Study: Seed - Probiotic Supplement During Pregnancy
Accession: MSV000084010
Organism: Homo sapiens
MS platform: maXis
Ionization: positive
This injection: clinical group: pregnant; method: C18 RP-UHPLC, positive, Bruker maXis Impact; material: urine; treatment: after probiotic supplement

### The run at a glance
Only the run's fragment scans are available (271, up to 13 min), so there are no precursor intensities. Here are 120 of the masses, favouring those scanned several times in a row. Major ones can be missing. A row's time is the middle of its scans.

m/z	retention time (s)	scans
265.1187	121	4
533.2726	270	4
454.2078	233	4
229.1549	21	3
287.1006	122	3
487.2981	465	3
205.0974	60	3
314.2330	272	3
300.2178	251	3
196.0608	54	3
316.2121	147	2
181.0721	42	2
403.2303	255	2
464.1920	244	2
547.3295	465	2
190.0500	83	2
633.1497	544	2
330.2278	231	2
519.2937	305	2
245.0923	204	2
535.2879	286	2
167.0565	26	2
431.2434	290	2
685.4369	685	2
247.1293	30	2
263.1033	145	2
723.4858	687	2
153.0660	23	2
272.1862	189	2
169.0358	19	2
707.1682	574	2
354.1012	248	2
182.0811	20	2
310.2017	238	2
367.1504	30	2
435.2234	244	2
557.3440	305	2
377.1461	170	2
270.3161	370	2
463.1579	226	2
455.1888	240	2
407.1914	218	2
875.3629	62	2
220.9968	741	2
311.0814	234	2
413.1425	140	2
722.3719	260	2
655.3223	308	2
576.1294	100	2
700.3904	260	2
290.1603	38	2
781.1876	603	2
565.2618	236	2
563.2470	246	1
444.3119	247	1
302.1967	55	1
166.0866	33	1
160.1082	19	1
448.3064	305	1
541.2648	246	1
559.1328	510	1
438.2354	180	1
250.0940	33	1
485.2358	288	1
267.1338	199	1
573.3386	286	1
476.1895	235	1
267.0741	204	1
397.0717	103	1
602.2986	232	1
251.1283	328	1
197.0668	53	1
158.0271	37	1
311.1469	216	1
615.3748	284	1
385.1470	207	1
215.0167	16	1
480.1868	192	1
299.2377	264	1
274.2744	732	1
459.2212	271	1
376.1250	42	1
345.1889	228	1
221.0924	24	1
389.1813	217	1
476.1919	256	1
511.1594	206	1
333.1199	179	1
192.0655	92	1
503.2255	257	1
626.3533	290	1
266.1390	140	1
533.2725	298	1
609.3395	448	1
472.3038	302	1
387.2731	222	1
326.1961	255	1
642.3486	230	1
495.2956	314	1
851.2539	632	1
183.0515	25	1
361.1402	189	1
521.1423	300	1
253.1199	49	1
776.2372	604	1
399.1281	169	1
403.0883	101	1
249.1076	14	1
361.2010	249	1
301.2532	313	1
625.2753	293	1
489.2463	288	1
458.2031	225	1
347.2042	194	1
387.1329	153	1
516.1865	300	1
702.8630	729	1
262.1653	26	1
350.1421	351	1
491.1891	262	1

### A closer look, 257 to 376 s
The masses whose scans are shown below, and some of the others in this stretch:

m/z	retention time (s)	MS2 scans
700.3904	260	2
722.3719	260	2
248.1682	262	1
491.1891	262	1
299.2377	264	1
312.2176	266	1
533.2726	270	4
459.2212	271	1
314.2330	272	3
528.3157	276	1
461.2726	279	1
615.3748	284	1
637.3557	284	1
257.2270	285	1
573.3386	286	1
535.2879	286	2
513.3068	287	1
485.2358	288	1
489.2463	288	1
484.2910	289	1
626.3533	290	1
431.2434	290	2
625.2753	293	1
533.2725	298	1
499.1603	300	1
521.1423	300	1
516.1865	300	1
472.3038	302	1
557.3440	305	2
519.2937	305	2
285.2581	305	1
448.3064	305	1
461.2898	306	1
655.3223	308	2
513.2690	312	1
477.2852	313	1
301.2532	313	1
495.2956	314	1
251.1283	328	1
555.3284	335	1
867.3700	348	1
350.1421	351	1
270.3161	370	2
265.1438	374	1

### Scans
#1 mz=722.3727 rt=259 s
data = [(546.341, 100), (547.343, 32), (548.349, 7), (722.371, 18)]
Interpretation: Likely formula C35H57NO13 ([M+Na]+, ion C35H57NNaO13+). Another ion of the same compound would help confirm this.

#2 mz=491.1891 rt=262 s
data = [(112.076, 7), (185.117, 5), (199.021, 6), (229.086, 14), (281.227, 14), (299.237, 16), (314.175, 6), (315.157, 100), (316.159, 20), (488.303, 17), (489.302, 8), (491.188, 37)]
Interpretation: Likely formula C23H32O10 ([M+Na]+, ion C23H32NaO10+).

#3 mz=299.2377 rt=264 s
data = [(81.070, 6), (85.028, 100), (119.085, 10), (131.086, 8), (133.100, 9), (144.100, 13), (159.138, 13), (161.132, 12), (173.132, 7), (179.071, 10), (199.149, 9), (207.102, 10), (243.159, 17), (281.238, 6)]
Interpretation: The ion is C21H31O+. A better scan would help confirm this. Much of the strong signal is not assigned to this ion.

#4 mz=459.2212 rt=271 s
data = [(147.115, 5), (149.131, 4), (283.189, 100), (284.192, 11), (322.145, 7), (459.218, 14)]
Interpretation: Likely formula C20H36O10 ([M+Na]+, ion C20H36NaO10+). Class: Fatty Acyls.

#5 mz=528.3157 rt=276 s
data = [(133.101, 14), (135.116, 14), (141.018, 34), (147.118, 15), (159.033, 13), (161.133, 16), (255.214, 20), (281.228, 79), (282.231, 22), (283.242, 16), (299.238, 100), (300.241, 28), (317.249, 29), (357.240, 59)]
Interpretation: Ion formula probably C27H46NO9+. A better scan would help confirm this.

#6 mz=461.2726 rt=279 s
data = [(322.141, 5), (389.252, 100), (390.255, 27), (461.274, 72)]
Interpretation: Likely formula C21H42O9 ([M+Na]+, ion C21H42NaO9+). A better scan would help confirm this.
Candidates for C21H42O9 [M+Na]+, with the chance of each: 0.17 CC(O)COC(C)COC(C)COC(C)COC(C)COC(C)COCCC(=O)O; 0.08 CC(O)COC(C)COC(C)COC(C)COC(C)COC(C)COC(C)C(=O)O (in silico); 0.75 other

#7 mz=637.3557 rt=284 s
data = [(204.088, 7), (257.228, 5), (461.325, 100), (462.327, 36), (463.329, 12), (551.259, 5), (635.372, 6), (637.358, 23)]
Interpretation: Likely formula C32H54O11 ([M+Na]+, ion C32H54NaO11+). Another ion of the same compound would help confirm this.

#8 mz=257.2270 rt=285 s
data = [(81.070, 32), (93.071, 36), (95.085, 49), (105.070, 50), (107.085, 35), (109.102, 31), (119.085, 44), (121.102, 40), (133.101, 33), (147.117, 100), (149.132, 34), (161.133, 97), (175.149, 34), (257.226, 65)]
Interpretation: Fragment formulas: 161.133 C12H17+, 147.117 C11H15+, 105.070 C8H9+. The ion is C19H29+. Class: Steroids and steroid derivatives.
Candidates, with the chance of each: 0.17 Androstane-3,17-diol, CC12CCC3C(CCC4CC(O)CCC43C)C1CCC2O as [M+H-2H2O]+; 0.09 CC12CCCC1C1CC=C3CC(O)CCC3(C)C1CC2 as [M+H-H2O]+; 0.09 CC12CCCC=C1CCC1C2CCC2(C)C(O)CCC12 as [M+H-H2O]+; 0.65 other

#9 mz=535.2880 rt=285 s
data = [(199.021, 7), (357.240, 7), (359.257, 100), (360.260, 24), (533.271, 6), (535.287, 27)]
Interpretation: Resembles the [M+Na]+ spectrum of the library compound (CC(CCC(=O)O)C1CCC2C3CCC4CC(OC5OC(C(=O)O)C(O)C(O)C5O)CCC4(C)C3CC(O)C12C, m/z 591.3140); the precursor differs by -C3H4O. So [M+Na]+ of C27H44O9. The formula is firmer than the structure.

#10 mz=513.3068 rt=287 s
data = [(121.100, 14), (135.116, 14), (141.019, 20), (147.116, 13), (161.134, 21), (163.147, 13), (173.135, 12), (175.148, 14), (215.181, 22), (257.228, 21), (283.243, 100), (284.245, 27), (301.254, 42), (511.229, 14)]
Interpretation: Appears at about the same time as scan 9, and the two masses fit one molecule, C27H44O9, as [M+Na]+ there and [M+H]+ here. That would make the ion C27H45O9+.

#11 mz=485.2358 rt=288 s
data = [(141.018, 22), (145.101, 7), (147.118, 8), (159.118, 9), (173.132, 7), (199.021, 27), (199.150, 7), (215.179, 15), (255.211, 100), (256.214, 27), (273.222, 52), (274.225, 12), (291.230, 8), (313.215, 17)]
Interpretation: Likely formula C22H38O10 ([M+Na]+, ion C22H38NaO10+). A better scan would help confirm this.

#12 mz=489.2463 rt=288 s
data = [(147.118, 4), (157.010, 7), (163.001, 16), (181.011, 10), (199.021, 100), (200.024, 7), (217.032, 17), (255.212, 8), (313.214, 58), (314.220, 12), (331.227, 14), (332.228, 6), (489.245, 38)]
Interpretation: Androsterone glucuronide, CC12CCC3C(CCC4CC(OC5OC(C(=O)O)C(O)C(O)C5O)CCC43C)C1CCC2=O or a close isomer (C25H38O8, [M+Na]+). Class: Steroids and steroid derivatives.
Candidates for C25H38O8 [M+Na]+, with the chance of each: 0.45 Androsterone glucuronide, CC12CCC3C(CCC4CC(OC5OC(C(=O)O)C(O)C(O)C5O)CCC43C)C1CCC2=O; 0.06 5alpha-dihydrotestosterone 17-O-(beta-glucuronate), CC12CCC(=O)CC1CCC1C2CCC2(C)C(OC3OC(C(=O)O)C(O)C(O)C3O)CCC12; 0.49 other

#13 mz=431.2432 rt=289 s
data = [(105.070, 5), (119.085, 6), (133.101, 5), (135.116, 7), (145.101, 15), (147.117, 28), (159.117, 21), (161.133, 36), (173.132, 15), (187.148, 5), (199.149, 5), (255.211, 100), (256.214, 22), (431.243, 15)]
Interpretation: Elutes with scan 12, and the two masses fit one molecule, C25H38O8, as [M+Na]+ there and [M+H-2H2O]+ here. Fragment formulas: 255.211 C19H27+, 161.133 C12H17+, 159.117 C12H15+, 147.117 C11H15+. [M+H-2H2O]+ of C25H38O8; probably Androsterone glucuronide, CC12CCC3C(CCC4CC(OC5OC(C(=O)O)C(O)C(O)C5O)CCC43C)C1CCC2=O or a near isomer. Class: Steroids and steroid derivatives.

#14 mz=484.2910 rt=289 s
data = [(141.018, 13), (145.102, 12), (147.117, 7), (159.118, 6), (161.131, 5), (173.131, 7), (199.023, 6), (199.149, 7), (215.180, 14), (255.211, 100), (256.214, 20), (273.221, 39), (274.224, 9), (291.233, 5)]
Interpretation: Elutes with scan 12, and the two masses fit one molecule, C25H38O8, as [M+Na]+ there and [M+NH4]+ here. [M+NH4]+ of C25H38O8; probably Androsterone glucuronide, CC12CCC3C(CCC4CC(OC5OC(C(=O)O)C(O)C(O)C5O)CCC43C)C1CCC2=O or a near isomer. Class: Steroids and steroid derivatives.

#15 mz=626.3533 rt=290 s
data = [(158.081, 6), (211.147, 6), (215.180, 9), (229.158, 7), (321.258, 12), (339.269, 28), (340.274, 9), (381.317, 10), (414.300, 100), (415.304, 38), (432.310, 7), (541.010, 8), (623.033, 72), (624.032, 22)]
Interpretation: Fragments: 414.300 C26H40NO3+, 339.269 C24H35O+, 321.258 C24H33+. Likely formula C32H51NO11 ([M+H]+, ion C32H52NO11+). Class: Steroids and steroid derivatives.
Candidates for C32H51NO11 [M+H]+, with the chance of each: 0.23 Glycochenodeoxycholic acid 3-glucuronide, CC(CCC(=O)NCC(=O)O)C1CCC2C3C(O)CC4CC(OC5OC(C(=O)O)C(O)C(O)C5O)CCC4(C)C3CCC12C; 0.13 CC(CCC(=O)NCC(=O)O)C1CCC2C3CCC4CC(OC5OC(C(=O)O)C(O)C(O)C5O)CCC4(C)C3CC(O)C12C (in silico); 0.64 other

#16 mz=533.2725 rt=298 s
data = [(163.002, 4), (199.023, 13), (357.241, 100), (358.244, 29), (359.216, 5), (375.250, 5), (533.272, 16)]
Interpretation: Likely formula C27H42O9 ([M+Na]+, ion C27H42NaO9+).

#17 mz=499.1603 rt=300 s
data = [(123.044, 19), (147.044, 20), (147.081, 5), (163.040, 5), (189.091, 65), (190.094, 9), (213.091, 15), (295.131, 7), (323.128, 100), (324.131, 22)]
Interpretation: Peaks explained: 323.128 C20H19O4+, 213.091 C14H13O2+, 189.091 C12H13O2+, 163.040 C9H7O3+, 147.044 C9H7O2+, 123.044 C7H7O2+. The ion is C26H27O10+. Class: Isoflavonoids.

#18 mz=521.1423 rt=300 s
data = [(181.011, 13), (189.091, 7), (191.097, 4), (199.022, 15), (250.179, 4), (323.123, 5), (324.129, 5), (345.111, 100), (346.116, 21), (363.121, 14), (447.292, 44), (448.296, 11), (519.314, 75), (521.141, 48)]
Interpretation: The ion is C26H26NaO10+. Another ion of the same compound would help confirm this.

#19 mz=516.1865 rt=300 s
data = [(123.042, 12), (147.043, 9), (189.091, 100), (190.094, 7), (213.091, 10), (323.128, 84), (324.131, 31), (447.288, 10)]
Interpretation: Likely formula C26H26O10 ([M+NH4]+, ion C26H30NO10+). Class: Isoflavonoids.

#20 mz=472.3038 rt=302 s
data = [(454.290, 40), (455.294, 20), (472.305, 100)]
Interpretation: The ion is C26H43NNaO5+. A better scan would help confirm this.

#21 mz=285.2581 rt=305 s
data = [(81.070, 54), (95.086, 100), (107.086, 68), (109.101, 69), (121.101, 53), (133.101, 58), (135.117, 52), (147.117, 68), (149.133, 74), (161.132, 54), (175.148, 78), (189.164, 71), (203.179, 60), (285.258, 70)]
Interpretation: Fragment formulas: 189.164 C14H21+, 175.148 C13H19+, 149.133 C11H17+, 109.101 C8H13+, 107.086 C8H11+, 95.086 C7H11+. The ion is C21H33+. May be an in-source fragment.

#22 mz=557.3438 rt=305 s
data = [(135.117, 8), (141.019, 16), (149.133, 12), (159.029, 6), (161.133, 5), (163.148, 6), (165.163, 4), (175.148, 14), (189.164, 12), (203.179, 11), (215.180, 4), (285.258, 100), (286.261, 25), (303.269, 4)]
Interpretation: Likely formula C28H45NO9 ([M+NH4]+, ion C28H49N2O9+). Class: Steroids and steroid derivatives.
Candidates for C28H45NO9 [M+NH4]+, with the chance of each: 0.07 CC(OC1OC(C(=O)O)C(O)C(O)C1O)C1CCC2C3CCC4CC(OC(N)=O)CCC4(C)C3CCC12C (in silico); 0.03 CC(OC(N)=O)C1CCC2C3CCC4CC(OC5OC(C(=O)O)C(O)C(O)C5O)CCC4(C)C3CCC12C (in silico); 0.90 other

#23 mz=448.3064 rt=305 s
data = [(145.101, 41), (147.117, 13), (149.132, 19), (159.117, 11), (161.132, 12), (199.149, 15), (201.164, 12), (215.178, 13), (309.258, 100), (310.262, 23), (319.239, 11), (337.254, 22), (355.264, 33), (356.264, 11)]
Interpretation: Assigned product ions: 309.258 C23H33+, 145.101 C11H13+. The ion is C26H42NO5+. Class: Steroids and steroid derivatives.

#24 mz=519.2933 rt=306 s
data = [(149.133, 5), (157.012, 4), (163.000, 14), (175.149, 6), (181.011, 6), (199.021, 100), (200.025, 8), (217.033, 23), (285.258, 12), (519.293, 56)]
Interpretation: [M+Na]+ of C27H44O8; probably Pregnanediol glucuronide, CC(O)C1CCC2C3CCC4CC(OC5OC(C(=O)O)C(O)C(O)C5O)CCC4(C)C3CCC12C or a near isomer. Class: Steroids and steroid derivatives.

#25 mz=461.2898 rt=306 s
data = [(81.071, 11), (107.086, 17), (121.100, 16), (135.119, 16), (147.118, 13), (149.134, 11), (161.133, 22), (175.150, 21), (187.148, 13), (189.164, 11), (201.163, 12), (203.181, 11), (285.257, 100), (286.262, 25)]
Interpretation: Elutes with scan 24, and together they fit one molecule, C27H44O8, as [M+Na]+ there and [M+H-2H2O]+ here. Without that clue: Precursor loses C6H8O6 to 285.257. By mass alone: 161.133 C12H17+, 107.086 C8H11+.

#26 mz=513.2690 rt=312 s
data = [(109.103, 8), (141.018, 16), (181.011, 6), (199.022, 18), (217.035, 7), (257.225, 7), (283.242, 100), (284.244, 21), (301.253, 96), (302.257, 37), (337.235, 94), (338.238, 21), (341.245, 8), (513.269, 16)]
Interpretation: Likely formula C24H42O10 ([M+Na]+, ion C24H42NaO10+). Class: Fatty Acyls. A better scan would help confirm this.
Candidates for C24H42O10 [M+Na]+, with the chance of each: 0.06 12-O-Glucuronoside-13-hydroxyoctadec-9Z-enoate, CCCCCC(OC1OC(C(=O)O)C(O)C(O)C1O)C(O)CC=CCCCCCCCC(=O)O; 0.06 10-Hydroxy-octadec-12Z-enoate-9-glucuronide, CCCCCC=CCC(O)C(CCCCCCCC(=O)O)OC1OC(C(=O)O)C(O)C(O)C1O; 0.05 9-Hydroxy-10-O-glucuronoside-12Z-octadecenoate, CCCCCC=CCC(OC1OC(C(=O)O)C(O)C(O)C1O)C(O)CCCCCCCC(=O)O; 0.03 12-Hydroxy-13-O-glucuronoside-octadec-9Z-enoate, CCCCCC(O)C(CC=CCCCCCCCC(=O)O)OC1OC(C(=O)O)C(O)C(O)C1O; 0.80 other

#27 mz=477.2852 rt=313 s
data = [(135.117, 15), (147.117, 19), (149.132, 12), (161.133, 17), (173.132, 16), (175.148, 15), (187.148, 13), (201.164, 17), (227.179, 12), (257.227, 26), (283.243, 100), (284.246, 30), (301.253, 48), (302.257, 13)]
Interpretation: Ion formula probably C27H41O7+. Class: Steroids and steroid derivatives.

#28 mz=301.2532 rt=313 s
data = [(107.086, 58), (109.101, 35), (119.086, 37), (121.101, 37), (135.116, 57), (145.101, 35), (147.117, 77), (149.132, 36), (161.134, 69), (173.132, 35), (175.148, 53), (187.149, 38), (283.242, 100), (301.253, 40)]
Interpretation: The ion is C21H33O+. Class: Steroids and steroid derivatives.

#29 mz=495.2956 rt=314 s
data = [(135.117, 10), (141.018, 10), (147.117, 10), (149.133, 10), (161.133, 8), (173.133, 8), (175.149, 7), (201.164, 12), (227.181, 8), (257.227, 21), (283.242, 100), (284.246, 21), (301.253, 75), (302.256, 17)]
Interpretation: Level 3: related to the [M+H-H2O]+ ion of 23-carboxy-7-hydroxy-24-norcholan-3-yl b-D-glucopyranosiduronic acid, CC(CCC(=O)O)C1CCC2C3C(O)CC4CC(OC5OC(C(=O)O)C(O)C(O)C5O)CCC4(C)C3CCC12C, with -C3H4O (-56.0262 Da). That gives C27H43O8+. The formula is firmer than the structure.

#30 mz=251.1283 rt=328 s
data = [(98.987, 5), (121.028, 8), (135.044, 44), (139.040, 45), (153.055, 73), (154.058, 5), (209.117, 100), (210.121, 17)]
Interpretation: Likely formula C14H18O4 ([M+H]+, ion C14H19O4+).

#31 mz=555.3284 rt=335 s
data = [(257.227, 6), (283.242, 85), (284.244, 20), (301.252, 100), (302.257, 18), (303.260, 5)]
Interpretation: Fragments: 301.252 C21H33O+, 283.242 C21H31+. Likely formula C28H43NO9 ([M+NH4]+, ion C28H47N2O9+).
Candidates for C28H43NO9 [M+NH4]+, with the chance of each: 0.13 CC(=O)C1CCC2C3CCC4CC(OC(=O)NC5OC(C(=O)O)C(O)C(O)C5O)CCC4(C)C3CCC12C (in silico); 0.87 other

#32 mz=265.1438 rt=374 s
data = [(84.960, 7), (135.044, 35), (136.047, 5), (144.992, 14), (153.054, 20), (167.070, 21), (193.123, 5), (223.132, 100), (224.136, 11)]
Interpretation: Assigned ions: 223.132 C13H19O3+, 167.070 C9H11O3+, 153.054 C8H9O3+, 135.044 C8H7O2+. The ion is C15H21O4+.

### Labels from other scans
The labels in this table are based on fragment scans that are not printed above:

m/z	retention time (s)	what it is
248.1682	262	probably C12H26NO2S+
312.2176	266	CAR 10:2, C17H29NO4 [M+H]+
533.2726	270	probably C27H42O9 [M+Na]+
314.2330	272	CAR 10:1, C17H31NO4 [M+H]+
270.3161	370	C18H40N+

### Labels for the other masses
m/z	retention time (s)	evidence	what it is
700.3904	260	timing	probably [M+H]+ of the molecule that gives 722.3719 (C35H57NO13)
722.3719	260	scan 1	probably C35H57NO13 [M+Na]+
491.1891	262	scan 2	probably C23H32O10 [M+Na]+
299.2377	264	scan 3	probably C21H31O+ (the spectrum may be mixed)
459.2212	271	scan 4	probably C20H36O10 [M+Na]+
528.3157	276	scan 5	tentatively C27H46NO9+
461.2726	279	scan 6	probably C21H42O9 [M+Na]+
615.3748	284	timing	probably [M+H]+ of the molecule that gives 637.3557 (C32H54O11)
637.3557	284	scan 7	probably C32H54O11 [M+Na]+
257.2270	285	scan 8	C19H29+
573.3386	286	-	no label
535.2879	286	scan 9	probably C27H44O9 [M+Na]+
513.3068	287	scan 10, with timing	probably [M+H]+ of the molecule that gives 535.2879 (C27H44O9)
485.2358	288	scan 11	probably C22H38O10 [M+Na]+
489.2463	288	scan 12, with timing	probably [M+Na]+ of the molecule that gives 484.2910 (likely Androsterone glucuronide or an isomer)
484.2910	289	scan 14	likely Androsterone glucuronide or an isomer, C25H38O8 [M+NH4]+
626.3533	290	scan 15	probably C32H51NO11 [M+H]+
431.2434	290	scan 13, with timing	probably [M+H-2H2O]+ of the molecule that gives 484.2910 (likely Androsterone glucuronide or an isomer)
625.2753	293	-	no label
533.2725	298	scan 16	probably C27H42O9 [M+Na]+
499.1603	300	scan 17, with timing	probably [M+H]+ of the molecule that gives 516.1865 (C26H26O10)
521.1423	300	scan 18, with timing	probably [M+Na]+ of the molecule that gives 516.1865 (C26H26O10)
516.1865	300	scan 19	probably C26H26O10 [M+NH4]+
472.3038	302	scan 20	probably C26H43NNaO5+
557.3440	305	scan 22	probably C28H45NO9 [M+NH4]+
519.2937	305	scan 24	likely Pregnanediol glucuronide or an isomer, C27H44O8 [M+Na]+
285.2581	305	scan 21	C21H33+
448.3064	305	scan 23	C26H42NO5+
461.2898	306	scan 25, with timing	probably [M+H-2H2O]+ of the molecule that gives 519.2937 (likely Pregnanediol glucuronide or an isomer)
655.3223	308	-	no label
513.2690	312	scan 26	probably C24H42O10 [M+Na]+
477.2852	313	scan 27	tentatively C27H41O7+
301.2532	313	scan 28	C21H33O+
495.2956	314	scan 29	C27H43O8+
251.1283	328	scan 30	probably C14H18O4 [M+H]+
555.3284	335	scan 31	probably C28H43NO9 [M+NH4]+
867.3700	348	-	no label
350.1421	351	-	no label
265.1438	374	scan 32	C15H21O4+

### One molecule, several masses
- At 260 s, 2 masses probably come from one molecule, C35H57NO13: 722.3719 [M+Na]+ and 700.3904 [M+H]+.
- At 284 s, 2 masses probably come from one molecule, C32H54O11: 637.3557 [M+Na]+ and 615.3748 [M+H]+.
- At 286 s, 2 masses probably come from one molecule, C27H44O9: 535.2879 [M+Na]+ and 513.3068 [M+H]+.
- At 289 s, 3 masses probably come from one molecule, likely Androsterone glucuronide or an isomer (C25H38O8): 484.2910 [M+NH4]+, 489.2463 [M+Na]+ and 431.2434 [M+H-2H2O]+.
- At 300 s, 3 masses probably come from one molecule, C26H26O10: 516.1865 [M+NH4]+, 499.1603 [M+H]+ and 521.1423 [M+Na]+.
- At 305 s, 2 masses probably come from one molecule, likely Pregnanediol glucuronide or an isomer (C27H44O8): 519.2937 [M+Na]+ and 461.2898 [M+H-2H2O]+.